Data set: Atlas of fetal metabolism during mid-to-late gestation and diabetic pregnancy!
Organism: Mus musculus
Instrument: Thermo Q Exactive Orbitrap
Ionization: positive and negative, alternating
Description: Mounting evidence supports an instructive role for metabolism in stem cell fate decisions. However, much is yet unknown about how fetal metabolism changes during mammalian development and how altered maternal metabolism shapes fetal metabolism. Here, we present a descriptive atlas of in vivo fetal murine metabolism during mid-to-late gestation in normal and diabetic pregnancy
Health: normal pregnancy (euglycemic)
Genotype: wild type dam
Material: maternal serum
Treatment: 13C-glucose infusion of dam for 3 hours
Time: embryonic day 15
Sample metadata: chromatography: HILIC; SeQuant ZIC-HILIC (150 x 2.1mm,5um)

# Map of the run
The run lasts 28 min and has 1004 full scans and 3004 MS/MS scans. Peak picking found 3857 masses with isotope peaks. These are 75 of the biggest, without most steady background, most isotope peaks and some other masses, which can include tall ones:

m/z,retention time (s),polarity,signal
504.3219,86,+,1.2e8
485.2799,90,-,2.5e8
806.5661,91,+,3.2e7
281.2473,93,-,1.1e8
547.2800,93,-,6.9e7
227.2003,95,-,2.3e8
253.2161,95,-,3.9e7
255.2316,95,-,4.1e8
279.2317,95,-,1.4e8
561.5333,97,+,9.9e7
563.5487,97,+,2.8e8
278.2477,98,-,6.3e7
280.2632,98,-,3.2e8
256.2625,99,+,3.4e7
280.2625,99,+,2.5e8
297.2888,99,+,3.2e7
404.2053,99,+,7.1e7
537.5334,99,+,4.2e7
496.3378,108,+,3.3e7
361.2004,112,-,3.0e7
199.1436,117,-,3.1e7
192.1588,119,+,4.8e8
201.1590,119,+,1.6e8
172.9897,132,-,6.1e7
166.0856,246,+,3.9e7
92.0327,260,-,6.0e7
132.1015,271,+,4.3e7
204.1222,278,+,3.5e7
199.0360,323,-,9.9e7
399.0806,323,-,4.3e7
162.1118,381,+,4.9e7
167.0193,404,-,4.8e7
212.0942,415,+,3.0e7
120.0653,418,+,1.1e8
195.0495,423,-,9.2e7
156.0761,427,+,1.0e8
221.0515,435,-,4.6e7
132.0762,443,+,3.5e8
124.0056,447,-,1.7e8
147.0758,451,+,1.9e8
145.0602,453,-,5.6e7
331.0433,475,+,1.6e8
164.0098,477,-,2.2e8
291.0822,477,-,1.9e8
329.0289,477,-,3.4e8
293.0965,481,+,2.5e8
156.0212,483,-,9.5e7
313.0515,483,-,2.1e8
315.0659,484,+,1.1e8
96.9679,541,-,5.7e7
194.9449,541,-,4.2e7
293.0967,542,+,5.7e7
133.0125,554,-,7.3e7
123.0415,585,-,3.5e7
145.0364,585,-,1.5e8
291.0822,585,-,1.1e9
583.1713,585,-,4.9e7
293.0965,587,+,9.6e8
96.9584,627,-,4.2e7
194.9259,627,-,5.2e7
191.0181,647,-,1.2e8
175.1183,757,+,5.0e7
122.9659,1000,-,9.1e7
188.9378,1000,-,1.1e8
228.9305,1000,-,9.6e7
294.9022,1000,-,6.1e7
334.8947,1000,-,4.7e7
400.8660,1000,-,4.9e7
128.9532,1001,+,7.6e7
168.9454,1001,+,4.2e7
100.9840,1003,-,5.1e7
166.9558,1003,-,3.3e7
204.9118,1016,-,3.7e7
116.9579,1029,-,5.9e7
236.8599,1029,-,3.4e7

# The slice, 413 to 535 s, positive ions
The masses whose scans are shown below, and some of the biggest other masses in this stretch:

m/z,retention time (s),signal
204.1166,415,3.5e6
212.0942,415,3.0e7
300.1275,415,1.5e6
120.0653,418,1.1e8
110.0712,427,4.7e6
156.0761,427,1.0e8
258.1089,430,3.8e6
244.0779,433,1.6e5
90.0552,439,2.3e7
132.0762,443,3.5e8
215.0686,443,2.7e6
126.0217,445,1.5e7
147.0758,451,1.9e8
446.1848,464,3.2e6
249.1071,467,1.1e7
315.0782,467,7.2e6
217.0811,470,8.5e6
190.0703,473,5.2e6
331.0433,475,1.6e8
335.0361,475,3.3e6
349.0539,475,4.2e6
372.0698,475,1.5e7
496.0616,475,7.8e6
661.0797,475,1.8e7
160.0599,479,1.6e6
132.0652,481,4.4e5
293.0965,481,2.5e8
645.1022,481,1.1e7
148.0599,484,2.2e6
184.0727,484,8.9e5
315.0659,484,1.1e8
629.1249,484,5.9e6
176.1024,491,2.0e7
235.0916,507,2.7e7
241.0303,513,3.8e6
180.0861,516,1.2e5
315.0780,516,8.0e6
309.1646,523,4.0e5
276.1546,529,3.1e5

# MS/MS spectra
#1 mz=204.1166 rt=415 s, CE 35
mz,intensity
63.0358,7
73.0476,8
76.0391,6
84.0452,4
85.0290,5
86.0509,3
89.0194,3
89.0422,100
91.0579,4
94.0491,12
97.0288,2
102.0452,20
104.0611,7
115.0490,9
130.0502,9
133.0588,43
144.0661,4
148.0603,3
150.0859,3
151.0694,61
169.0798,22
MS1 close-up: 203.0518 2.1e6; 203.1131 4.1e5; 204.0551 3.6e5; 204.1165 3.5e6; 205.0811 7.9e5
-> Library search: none. Formula: undetermined. Mass differences fit H2O + NH3 to 169.0798.

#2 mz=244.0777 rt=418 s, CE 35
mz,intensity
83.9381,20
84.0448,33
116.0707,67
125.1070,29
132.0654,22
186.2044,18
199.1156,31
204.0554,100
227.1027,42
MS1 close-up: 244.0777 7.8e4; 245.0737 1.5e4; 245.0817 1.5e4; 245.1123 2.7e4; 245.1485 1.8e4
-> Tentative composition C8H15NNaO6+. This ion alone may not settle the call. Much of the strong signal is not assigned to this ion.

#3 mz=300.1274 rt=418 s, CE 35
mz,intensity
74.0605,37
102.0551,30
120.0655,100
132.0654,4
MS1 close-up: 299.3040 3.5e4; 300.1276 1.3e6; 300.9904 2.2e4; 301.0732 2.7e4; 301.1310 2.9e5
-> Tentative composition C10H22NO9+. This ion alone may not settle the call. Estimated probability 0.89.

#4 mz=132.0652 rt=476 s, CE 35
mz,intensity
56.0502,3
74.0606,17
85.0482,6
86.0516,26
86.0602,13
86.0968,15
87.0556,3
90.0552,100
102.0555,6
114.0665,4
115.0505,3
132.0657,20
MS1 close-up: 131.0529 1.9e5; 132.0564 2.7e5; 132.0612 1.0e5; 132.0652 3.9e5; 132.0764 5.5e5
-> Fragments: 90.0552 C3H8NO2+, 74.0606 C3H8NO+. Ion C5H10NO3+, likely [M+H]+ of C5H9NO3; structure open. Estimated probability 0.95. Class: Carboxylic acids and derivatives.
Structure candidates for C5H9NO3 [M+H]+, most likely first: N-acetylalanine, CC(=O)NC(C)C(=O)O (0.50); something else (0.50)

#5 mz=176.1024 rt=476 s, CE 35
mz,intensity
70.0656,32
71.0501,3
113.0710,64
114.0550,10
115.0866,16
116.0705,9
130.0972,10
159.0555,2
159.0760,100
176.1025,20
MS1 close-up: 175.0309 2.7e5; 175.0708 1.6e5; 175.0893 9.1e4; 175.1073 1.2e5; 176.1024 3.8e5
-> [M+H]+ of Citrulline (C6H13N3O3); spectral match. NC(=O)NCCCC(N)C(=O)O. Compound class: Organic acids and derivatives / Carboxylic acids and derivatives.

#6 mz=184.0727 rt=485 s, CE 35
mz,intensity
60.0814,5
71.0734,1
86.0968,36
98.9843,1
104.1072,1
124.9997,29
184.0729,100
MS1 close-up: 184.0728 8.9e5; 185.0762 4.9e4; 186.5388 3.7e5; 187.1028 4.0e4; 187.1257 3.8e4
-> The ion is C5H15NO4P+. Estimated probability 1.00.

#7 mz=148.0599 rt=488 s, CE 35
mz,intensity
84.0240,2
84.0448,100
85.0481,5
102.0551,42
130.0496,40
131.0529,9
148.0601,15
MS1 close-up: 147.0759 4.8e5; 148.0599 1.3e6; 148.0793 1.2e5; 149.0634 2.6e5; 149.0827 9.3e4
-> The precursor loses H2O (water) to 130.0496, CH2O2 (formic acid (or H2O + CO)) to 102.0551. glutamic acid, C5H9NO4, [M+H]+, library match (level 2). SMILES NC(CCC(=O)O)C(=O)O. Class: Organic acids and derivatives > Carboxylic acids and derivatives.

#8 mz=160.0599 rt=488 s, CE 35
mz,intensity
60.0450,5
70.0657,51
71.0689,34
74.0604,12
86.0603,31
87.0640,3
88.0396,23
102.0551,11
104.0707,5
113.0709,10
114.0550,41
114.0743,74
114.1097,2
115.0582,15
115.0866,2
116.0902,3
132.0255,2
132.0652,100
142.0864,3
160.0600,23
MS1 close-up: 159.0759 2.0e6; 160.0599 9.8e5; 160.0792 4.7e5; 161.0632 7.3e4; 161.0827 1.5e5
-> The ion is C6H10NO4+. Estimated probability 0.98. Class: Carboxylic acids and derivatives.

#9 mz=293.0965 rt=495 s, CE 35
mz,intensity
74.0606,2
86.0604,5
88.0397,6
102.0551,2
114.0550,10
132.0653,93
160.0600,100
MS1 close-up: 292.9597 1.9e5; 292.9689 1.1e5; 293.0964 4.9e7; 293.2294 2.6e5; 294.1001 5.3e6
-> [M+H]+ of EDTA (C10H16N2O8); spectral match. O=C(O)CN(CCN(CC(=O)O)CC(=O)O)CC(=O)O. Belongs to Organic acids and derivatives > Carboxylic acids and derivatives.

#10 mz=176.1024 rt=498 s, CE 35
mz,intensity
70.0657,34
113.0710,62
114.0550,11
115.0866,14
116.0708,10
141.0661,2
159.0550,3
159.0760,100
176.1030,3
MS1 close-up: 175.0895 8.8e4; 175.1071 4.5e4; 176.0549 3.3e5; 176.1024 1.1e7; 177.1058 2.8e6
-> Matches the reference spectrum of Citrulline. Formula C6H13N3O3, ion [M+H]+, structure NC(=O)NCCCC(N)C(=O)O. Compound class: Organic acids and derivatives > Carboxylic acids and derivatives.

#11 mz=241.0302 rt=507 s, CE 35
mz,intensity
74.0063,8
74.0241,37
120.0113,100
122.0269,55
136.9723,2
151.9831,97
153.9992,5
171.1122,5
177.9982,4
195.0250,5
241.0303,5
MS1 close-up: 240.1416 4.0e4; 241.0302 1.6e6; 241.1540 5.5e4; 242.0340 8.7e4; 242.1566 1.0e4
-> C6H12N2O4S2, seen as [M+H]+. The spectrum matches Cystine, NC(CSSCC(N)C(=O)O)C(=O)O (MSI level 2). Class: Organic acids and derivatives > Carboxylic acids and derivatives.

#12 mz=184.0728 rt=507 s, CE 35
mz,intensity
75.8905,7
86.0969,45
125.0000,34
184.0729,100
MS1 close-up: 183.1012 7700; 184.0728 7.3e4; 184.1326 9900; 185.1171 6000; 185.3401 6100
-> Fragment formulas: 125.0000 C2H6O4P+, 86.0969 C5H12N+. The ion is C5H15NO4P+. Estimated probability 0.93.

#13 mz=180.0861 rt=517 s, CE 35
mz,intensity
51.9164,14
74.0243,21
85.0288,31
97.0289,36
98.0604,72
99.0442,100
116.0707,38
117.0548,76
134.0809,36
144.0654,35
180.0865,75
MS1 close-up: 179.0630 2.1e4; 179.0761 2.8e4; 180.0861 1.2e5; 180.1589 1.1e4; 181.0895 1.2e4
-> Assigned ions: 117.0548 C5H9O3+, 99.0442 C5H7O2+. Ion C6H14NO5+, likely [M+H]+ of C6H13NO5; structure open. Estimated probability 0.95.

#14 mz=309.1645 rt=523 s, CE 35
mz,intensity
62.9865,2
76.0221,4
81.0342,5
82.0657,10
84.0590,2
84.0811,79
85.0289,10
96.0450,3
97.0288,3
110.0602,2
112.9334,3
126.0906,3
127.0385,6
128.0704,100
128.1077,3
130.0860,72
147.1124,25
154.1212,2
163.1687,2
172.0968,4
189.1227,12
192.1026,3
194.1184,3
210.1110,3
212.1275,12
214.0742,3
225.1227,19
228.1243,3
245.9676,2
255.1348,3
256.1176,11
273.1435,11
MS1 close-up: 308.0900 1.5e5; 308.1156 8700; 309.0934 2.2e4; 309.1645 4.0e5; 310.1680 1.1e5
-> Formula C12H24N2O7, ion [M+H]+. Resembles fructosyl-lysine (NC(CCCCNCC(=O)C(O)C(O)C(O)CO)C(=O)O) but not peak for peak; possibly an isomer. Belongs to Organic acids and derivatives / Carboxylic acids and derivatives.

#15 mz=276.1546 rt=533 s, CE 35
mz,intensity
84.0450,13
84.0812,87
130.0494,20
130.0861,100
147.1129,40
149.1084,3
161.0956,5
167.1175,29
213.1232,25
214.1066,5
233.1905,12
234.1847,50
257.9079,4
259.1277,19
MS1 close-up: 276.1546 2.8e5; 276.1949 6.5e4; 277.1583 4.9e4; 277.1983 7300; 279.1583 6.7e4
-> [M+H]+ of C11H21N3O5: NC(CCCCNC(=O)CCC(N)C(=O)O)C(=O)O, or an isomer much like it. Estimated probability 0.92. Class: Carboxylic acids and derivatives.
Structure candidates for C11H21N3O5 [M+H]+, most likely first: NC(CCCCNC(=O)CCC(N)C(=O)O)C(=O)O (0.18); gamma-Glutamyllysine, NCCCCC(NC(=O)CCC(N)C(=O)O)C(=O)O (0.18); something else (0.64)

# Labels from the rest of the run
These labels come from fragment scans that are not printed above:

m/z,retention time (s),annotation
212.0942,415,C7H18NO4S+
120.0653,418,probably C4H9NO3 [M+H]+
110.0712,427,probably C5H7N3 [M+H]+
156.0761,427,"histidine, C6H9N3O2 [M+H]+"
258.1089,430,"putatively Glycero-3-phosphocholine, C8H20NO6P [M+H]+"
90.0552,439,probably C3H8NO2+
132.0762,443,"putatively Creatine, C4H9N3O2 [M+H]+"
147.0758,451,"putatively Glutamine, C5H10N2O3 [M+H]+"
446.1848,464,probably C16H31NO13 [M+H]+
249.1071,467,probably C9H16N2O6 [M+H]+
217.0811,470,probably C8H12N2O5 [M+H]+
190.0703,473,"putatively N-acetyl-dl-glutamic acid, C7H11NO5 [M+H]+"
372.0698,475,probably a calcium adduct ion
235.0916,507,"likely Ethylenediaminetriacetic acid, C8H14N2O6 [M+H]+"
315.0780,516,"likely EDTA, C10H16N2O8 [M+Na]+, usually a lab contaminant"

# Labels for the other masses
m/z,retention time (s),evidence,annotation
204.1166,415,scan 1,unassigned
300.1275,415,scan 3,tentatively C10H22NO9+
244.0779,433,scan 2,tentatively C8H15NNaO6+ (the spectrum may be mixed)
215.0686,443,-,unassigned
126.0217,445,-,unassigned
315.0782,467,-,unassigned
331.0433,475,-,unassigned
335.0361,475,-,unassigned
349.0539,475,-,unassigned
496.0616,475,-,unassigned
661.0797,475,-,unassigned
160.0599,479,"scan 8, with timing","C6H10NO4+, probably an in-source fragment of the molecule that gives 293.0965 (putatively EDTA), usually a lab contaminant"
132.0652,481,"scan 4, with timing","C5H10NO3+, probably an in-source fragment of the molecule that gives 293.0965 (putatively EDTA), usually a lab contaminant"
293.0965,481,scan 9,"putatively EDTA, C10H16N2O8 [M+H]+, usually a lab contaminant"
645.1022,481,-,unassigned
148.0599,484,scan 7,"putatively glutamic acid, C5H9NO4 [M+H]+"
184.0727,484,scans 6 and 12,C5H15NO4P+
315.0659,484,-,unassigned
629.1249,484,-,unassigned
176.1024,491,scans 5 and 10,"putatively Citrulline, C6H13N3O3 [M+H]+"
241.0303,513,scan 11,"putatively Cystine, C6H12N2O4S2 [M+H]+"
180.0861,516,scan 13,probably C6H13NO5 [M+H]+
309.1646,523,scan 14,"tentatively fructosyl-lysine or an isomer, C12H24N2O7 [M+H]+"
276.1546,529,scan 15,"NC(CCCCNC(=O)CCC(N)C(=O)O)C(=O)O or an isomer, C11H21N3O5 [M+H]+"

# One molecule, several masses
- At 481 s, 3 masses probably come from one molecule, putatively EDTA (C10H16N2O8), usually a lab contaminant: 293.0965 [M+H]+, 132.0652 fragment and 160.0599 fragment.